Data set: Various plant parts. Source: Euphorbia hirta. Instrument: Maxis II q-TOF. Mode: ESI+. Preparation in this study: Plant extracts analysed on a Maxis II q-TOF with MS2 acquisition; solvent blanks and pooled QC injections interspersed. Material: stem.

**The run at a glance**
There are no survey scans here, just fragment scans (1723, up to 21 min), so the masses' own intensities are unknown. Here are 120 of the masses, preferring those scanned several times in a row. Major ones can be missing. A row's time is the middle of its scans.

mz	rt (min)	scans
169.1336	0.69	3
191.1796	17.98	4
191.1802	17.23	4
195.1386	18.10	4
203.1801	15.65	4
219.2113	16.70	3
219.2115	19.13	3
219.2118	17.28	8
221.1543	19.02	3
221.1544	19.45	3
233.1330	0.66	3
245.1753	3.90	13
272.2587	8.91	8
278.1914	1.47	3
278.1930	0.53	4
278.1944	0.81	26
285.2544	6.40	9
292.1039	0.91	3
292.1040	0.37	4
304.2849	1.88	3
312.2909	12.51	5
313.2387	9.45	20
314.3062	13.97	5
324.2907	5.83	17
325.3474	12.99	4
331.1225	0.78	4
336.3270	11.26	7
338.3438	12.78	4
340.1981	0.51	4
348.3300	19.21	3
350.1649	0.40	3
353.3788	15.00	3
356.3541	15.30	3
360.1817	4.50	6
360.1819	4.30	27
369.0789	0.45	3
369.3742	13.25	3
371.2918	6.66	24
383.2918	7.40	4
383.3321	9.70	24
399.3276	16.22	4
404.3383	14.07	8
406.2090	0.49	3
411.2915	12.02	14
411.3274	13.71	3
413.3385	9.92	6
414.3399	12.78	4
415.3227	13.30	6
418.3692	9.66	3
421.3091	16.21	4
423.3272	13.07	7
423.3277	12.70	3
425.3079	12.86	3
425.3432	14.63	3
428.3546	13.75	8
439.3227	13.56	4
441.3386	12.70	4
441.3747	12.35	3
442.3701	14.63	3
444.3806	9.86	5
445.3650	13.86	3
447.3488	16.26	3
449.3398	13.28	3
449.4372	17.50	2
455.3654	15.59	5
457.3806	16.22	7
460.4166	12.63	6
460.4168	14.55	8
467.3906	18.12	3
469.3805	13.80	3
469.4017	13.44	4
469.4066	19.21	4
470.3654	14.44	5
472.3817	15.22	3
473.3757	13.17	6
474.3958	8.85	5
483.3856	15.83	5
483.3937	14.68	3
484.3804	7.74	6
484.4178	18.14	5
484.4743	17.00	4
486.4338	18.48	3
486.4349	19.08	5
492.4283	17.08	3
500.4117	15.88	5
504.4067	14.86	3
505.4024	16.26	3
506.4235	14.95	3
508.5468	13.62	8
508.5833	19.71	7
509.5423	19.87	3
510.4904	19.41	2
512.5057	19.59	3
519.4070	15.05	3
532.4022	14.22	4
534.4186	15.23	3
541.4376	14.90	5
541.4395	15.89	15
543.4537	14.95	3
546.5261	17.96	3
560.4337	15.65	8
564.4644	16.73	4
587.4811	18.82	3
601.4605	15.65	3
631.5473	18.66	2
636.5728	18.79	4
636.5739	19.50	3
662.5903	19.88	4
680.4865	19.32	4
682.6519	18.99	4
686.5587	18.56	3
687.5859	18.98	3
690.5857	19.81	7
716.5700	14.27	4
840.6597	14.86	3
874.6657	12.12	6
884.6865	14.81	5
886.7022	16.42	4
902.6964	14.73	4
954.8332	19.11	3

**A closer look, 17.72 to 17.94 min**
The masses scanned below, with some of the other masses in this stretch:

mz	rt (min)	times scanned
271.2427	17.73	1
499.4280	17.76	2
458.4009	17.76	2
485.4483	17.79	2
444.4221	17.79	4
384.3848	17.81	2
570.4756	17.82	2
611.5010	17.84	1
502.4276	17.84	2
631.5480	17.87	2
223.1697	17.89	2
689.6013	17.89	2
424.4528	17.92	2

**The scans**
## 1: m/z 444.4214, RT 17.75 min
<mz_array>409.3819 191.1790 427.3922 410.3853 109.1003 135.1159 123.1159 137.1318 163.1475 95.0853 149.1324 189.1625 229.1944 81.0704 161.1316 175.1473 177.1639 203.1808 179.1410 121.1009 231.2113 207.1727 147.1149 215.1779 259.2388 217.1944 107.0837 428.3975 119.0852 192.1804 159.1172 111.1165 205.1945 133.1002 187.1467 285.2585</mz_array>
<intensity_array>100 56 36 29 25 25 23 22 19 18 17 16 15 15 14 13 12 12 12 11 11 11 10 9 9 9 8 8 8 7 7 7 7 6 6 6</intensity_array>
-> Likely formula C30H50O ([M+NH4]+, ion C30H54NO+). Confidence 0.88.
Peak formulas, by exact mass:
427.3922 C30H51O+ (NH3 lost)
409.3819 C30H49+ (H2O + NH3 lost)
229.1944 C17H25+
217.1944 C16H25+
215.1779 C16H23+
207.1727 C14H23O+
205.1945 C15H25+
191.1790 C14H23+
189.1625 C14H21+
187.1467 C14H19+
177.1639 C13H21+
175.1473 C13H19+
163.1475 C12H19+
161.1316 C12H17+
159.1172 C12H15+
137.1318 C10H17+
133.1002 C10H13+
119.0852 C9H11+
111.1165 C8H15+
109.1003 C8H13+
95.0853 C7H11+
81.0704 C6H9+

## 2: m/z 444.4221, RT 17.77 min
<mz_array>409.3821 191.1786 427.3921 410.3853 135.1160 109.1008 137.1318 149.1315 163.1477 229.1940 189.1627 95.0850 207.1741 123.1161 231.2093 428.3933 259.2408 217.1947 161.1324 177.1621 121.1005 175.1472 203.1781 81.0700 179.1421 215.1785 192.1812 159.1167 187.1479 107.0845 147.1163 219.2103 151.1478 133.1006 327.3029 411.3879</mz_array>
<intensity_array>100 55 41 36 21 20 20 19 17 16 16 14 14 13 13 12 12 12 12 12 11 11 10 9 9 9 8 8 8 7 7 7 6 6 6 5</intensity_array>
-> Likely formula C30H50O ([M+NH4]+, ion C30H54NO+). Confidence 0.88.
Peak formulas, by exact mass:
427.3921 C30H51O+ (NH3 lost)
409.3821 C30H49+ (H2O + NH3 lost)
327.3029 C24H39+
259.2408 C19H31+
231.2093 C17H27+
229.1940 C17H25+
219.2103 C16H27+
217.1947 C16H25+
215.1785 C16H23+
207.1741 C14H23O+
203.1781 C15H23+
191.1786 C14H23+
189.1627 C14H21+
187.1479 C14H19+
179.1421 C12H19O+
177.1621 C13H21+
175.1472 C13H19+
163.1477 C12H19+
161.1324 C12H17+
159.1167 C12H15+
151.1478 C11H19+
147.1163 C11H15+
137.1318 C10H17+
133.1006 C10H13+
109.1008 C8H13+
107.0845 C8H11+
95.0850 C7H11+
81.0700 C6H9+

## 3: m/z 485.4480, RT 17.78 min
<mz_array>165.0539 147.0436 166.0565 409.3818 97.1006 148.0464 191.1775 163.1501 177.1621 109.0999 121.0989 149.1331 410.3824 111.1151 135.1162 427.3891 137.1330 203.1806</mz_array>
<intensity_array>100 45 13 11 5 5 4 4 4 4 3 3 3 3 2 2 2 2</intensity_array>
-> Ion formula probably C32H57N2O+. Another ion of the same compound would help confirm this. Some main peaks are unassigned, so the spectrum may be mixed.

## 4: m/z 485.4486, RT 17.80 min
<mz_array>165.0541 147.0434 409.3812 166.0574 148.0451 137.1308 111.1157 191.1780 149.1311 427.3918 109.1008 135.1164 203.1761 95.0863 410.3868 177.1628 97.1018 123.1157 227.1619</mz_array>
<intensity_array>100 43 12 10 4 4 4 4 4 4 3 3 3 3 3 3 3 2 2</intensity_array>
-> Ion formula probably C32H57N2O+. Another ion of the same compound would help confirm this. Some main peaks are unassigned, so the spectrum may be mixed.

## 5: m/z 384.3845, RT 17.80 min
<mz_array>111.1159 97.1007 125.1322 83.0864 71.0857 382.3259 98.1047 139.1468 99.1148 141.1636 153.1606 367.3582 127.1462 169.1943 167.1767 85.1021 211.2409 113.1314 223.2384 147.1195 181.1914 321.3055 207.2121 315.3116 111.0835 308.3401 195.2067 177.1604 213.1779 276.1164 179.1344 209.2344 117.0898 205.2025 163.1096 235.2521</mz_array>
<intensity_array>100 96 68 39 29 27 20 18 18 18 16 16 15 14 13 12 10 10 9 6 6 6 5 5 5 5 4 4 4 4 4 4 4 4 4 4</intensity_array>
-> Likely formula C24H46O2 ([M+NH4]+, ion C24H50NO2+). Confidence 0.72.
Peak formulas, by exact mass:
211.2409 C15H31+
169.1943 C12H25+
141.1636 C10H21+
139.1468 C10H19+
125.1322 C9H17+
117.0898 C6H13O2+
113.1314 C8H17+
111.1159 C8H15+
97.1007 C7H13+
71.0857 C5H11+

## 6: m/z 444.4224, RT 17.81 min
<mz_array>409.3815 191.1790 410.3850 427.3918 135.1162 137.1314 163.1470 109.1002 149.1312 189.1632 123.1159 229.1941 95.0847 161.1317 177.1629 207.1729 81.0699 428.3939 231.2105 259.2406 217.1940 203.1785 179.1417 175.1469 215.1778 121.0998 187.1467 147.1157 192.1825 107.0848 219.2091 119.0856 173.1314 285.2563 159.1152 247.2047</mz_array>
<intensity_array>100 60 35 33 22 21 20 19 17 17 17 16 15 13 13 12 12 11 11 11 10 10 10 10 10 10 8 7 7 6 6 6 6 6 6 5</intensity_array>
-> Likely formula C30H50O ([M+NH4]+, ion C30H54NO+). Confidence 0.88. Likely class: Prenol lipids.
Peak formulas, by exact mass:
427.3918 C30H51O+ (NH3 lost)
409.3815 C30H49+ (H2O + NH3 lost)
285.2563 C21H33+
259.2406 C19H31+
247.2047 C17H27O+
231.2105 C17H27+
229.1941 C17H25+
219.2091 C16H27+
217.1940 C16H25+
215.1778 C16H23+
207.1729 C14H23O+
203.1785 C15H23+
191.1790 C14H23+
189.1632 C14H21+
187.1467 C14H19+
179.1417 C12H19O+
177.1629 C13H21+
175.1469 C13H19+
173.1314 C13H17+
163.1470 C12H19+
161.1317 C12H17+
147.1157 C11H15+
137.1314 C10H17+
119.0856 C9H11+
109.1002 C8H13+
107.0848 C8H11+
95.0847 C7H11+
81.0699 C6H9+

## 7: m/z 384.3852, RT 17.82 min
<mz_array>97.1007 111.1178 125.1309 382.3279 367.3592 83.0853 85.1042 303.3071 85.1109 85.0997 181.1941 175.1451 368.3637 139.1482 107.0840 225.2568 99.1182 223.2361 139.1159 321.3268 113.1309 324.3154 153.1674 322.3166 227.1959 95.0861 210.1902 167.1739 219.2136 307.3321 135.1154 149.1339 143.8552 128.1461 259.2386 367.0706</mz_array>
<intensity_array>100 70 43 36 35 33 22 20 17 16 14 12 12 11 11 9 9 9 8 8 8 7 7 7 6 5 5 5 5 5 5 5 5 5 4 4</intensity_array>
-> The ion is C24H50NO2+.

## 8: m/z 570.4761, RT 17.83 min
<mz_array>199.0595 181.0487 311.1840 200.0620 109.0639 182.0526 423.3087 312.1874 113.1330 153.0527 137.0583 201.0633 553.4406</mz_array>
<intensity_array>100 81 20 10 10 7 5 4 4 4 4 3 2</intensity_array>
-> Likely formula C33H60O6 ([M+NH4]+, ion C33H64NO6+). Confidence 0.84.
Peak formulas, by exact mass:
311.1840 C17H27O5+
199.0595 C9H11O5+
181.0487 C9H9O4+
109.0639 C7H9O+
Structure candidates for C33H60O6 [M+NH4]+, most likely first:
tris(2-ethylhexyl) cyclohexane-1,2,4-tricarboxylate, CCCCC(CC)COC(=O)C1CCC(C(=O)OCC(CC)CCCC)C(C(=O)OCC(CC)CCCC)C1 16%
tris(2-ethylhexyl) cyclohexane-1,2,3-tricarboxylate, CCCCC(CC)COC(=O)C1CCCC(C(=O)OCC(CC)CCCC)C1C(=O)OCC(CC)CCCC 10%
tris(2-ethylhexyl) cyclohexane-1,3,5-tricarboxylate, CCCCC(CC)COC(=O)C1CC(C(=O)OCC(CC)CCCC)CC(C(=O)OCC(CC)CCCC)C1 7%
trioctyl cyclohexane-1,3,5-tricarboxylate, CCCCCCCCOC(=O)C1CC(C(=O)OCCCCCCCC)CC(C(=O)OCCCCCCCC)C1 5%
tris(6-methylheptyl) cyclohexane-1,3,5-tricarboxylate, CC(C)CCCCCOC(=O)C1CC(C(=O)OCCCCCC(C)C)CC(C(=O)OCCCCCC(C)C)C1 4%
something else 58%

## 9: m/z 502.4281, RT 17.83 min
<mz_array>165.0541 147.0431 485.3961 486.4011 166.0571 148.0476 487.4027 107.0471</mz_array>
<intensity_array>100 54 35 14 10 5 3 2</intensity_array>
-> The ion is C32H56NO3+. Confidence 0.97.
Peak formulas, by exact mass:
485.3961 C32H53O3+ (NH3 lost)
165.0541 C9H9O3+
147.0431 C9H7O2+

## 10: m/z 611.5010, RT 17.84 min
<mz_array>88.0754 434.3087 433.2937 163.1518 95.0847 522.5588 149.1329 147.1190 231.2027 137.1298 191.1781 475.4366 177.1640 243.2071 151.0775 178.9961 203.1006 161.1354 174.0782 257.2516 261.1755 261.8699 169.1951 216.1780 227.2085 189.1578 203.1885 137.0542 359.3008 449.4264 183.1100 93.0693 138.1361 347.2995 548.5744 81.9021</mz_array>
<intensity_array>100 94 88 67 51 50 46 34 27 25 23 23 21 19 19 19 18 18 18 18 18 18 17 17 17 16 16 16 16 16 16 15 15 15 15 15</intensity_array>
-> Ion formula probably C35H67N2O6+. Another ion of the same compound would help confirm this. Some main peaks are unassigned, so the spectrum may be mixed.

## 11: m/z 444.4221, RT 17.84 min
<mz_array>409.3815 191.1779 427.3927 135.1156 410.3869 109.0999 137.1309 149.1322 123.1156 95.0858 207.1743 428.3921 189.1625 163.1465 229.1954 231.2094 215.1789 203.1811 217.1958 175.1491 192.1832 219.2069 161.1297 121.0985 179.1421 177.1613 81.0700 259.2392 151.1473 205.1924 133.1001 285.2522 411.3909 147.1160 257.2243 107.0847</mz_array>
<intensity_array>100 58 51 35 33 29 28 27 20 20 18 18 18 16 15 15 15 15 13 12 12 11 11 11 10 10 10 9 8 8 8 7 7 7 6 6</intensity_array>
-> Likely formula C30H50O ([M+NH4]+, ion C30H54NO+). Confidence 0.73.
Peak formulas, by exact mass:
427.3927 C30H51O+ (NH3 lost)
409.3815 C30H49+ (H2O + NH3 lost)
257.2243 C19H29+
231.2094 C17H27+
229.1954 C17H25+
215.1789 C16H23+
207.1743 C14H23O+
191.1779 C14H23+
189.1625 C14H21+
179.1421 C12H19O+
151.1473 C11H19+
147.1160 C11H15+
133.1001 C10H13+
109.0999 C8H13+
107.0847 C8H11+
95.0858 C7H11+
81.0700 C6H9+
Structure candidates for C30H50O [M+NH4]+, most likely first:
beta-amyrin, CC1(C)CCC2(C)CCC3(C)C(=CCC4C5(C)CCC(O)C(C)(C)C5CCC43C)C2C1 21%
CC(C)C1=C2CCC3(C)C(CCC4C5(C)CCC(O)C(C)(C)C5CCC43C)C2(C)CC1 4%
something else 75%

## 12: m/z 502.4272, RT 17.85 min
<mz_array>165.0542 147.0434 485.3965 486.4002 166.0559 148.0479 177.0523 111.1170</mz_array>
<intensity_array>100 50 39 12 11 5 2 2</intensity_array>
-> The ion is C32H56NO3+. Confidence 0.97.
Peak formulas, by exact mass:
485.3965 C32H53O3+ (NH3 lost)
165.0542 C9H9O3+
147.0434 C9H7O2+

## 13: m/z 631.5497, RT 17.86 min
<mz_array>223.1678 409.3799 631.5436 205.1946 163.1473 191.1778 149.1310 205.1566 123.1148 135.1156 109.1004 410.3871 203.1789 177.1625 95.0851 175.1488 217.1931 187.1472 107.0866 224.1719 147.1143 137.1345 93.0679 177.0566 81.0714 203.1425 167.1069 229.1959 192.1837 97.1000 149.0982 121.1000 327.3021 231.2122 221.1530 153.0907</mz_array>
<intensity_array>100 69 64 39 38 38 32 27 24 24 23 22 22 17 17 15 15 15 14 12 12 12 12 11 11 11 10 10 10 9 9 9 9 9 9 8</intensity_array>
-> Fragments with one fitting formula: 167.1069 C10H15O2+, 163.1473 C12H19+, 109.1004 C8H13+, 97.1000 C7H13+, 95.0851 C7H11+.

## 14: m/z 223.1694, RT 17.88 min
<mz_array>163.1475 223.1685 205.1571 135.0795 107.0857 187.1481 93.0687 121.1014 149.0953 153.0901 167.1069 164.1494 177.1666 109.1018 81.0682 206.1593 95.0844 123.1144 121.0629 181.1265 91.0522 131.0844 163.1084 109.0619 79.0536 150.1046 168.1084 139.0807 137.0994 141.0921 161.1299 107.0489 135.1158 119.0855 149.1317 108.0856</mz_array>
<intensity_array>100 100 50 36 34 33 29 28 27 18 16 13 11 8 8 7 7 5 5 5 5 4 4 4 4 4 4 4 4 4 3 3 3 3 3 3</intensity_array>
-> The ion is C14H23O2+. Confidence 1.00.
Peak formulas, by exact mass:
223.1685 precursor
205.1571 C14H21O+ (H2O lost)
187.1481 C14H19+ (2 H2O lost)
167.1069 C10H15O2+ (C4H8 lost)
163.1475 C12H19+ (C2H4O2 lost)
153.0901 C9H13O2+ (C5H10 lost)
149.0953 C10H13O+ (C4H10O lost)
135.0795 C9H11O+ (C5H12O lost)
109.1018 C8H13+
107.0857 C8H11+
95.0844 C7H11+
93.0687 C7H9+
79.0536 C6H7+

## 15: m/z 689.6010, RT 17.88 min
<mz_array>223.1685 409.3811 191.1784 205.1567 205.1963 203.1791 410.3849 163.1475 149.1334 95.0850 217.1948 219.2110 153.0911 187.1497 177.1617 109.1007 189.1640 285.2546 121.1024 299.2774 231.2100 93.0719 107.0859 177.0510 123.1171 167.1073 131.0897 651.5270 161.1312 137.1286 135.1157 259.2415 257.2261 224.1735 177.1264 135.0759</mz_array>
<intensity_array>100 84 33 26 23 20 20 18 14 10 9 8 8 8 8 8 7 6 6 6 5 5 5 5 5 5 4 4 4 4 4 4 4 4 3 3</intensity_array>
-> Fragments with one fitting formula: 163.1475 C12H19+, 153.0911 C9H13O2+, 109.1007 C8H13+, 95.0850 C7H11+.

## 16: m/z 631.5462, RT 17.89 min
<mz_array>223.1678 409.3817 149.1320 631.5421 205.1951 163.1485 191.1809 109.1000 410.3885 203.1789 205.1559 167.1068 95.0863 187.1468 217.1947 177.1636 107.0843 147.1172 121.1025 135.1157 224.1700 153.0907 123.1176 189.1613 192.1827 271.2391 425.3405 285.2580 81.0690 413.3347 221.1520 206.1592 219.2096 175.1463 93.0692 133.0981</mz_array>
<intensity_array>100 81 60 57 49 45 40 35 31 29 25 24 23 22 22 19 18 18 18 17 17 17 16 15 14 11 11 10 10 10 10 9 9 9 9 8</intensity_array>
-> Fragments with one fitting formula: 167.1068 C10H15O2+, 147.1172 C11H15+, 109.1000 C8H13+, 107.0843 C8H11+, 93.0692 C7H9+, 81.0690 C6H9+.

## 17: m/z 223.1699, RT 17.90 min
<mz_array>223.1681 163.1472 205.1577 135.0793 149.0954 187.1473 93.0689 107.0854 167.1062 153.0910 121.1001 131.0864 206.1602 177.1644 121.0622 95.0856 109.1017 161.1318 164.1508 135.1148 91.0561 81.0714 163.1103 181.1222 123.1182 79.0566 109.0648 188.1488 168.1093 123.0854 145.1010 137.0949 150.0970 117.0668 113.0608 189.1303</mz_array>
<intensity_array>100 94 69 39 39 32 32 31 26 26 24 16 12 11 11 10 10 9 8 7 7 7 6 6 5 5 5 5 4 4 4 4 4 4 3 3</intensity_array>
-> Likely formula C14H22O2 ([M+H]+, ion C14H23O2+). Confidence 0.91.
Peak formulas, by exact mass:
223.1681 precursor
205.1577 C14H21O+ (H2O lost)
187.1473 C14H19+ (2 H2O lost)
181.1222 C11H17O2+ (C3H6 lost)
167.1062 C10H15O2+ (C4H8 lost)
163.1472 C12H19+ (C2H4O2 lost)
163.1103 C11H15O+ (C3H8O lost)
161.1318 C12H17+ (C2H6O2 lost)
153.0910 C9H13O2+ (C5H10 lost)
149.0954 C10H13O+ (C4H10O lost)
145.1010 C11H13+
137.0949 C9H13O+ (C5H10O lost)
135.0793 C9H11O+ (C5H12O lost)
109.1017 C8H13+
109.0648 C7H9O+
107.0854 C8H11+
95.0856 C7H11+
93.0689 C7H9+

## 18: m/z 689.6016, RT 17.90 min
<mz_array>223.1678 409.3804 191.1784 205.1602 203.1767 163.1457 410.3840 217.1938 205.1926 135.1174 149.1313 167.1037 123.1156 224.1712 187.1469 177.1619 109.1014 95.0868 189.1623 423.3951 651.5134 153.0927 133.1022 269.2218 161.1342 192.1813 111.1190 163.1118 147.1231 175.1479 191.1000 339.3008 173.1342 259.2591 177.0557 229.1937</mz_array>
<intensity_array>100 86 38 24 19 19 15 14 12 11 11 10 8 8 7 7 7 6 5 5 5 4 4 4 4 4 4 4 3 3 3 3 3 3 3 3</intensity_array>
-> Fragments with one fitting formula: 109.1014 C8H13+.

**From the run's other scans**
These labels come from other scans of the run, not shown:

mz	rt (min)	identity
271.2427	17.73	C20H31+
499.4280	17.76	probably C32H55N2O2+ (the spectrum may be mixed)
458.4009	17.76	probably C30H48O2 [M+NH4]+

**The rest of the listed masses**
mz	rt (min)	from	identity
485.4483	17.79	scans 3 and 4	tentatively C32H57N2O+ (the spectrum may be mixed)
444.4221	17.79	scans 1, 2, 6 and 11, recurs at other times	probably C30H50O [M+NH4]+ (perhaps background, or a peak's tail)
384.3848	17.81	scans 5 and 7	probably C24H46O2 [M+NH4]+
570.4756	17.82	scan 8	probably C33H60O6 [M+NH4]+
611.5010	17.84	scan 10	tentatively C35H67N2O6+ (the spectrum may be mixed)
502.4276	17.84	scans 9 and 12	C32H56NO3+
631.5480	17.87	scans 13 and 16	unlabelled
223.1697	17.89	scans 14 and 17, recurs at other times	probably C14H22O2 [M+H]+ (perhaps background, or a peak's tail)
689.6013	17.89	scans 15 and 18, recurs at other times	unlabelled (perhaps background, or a peak's tail)
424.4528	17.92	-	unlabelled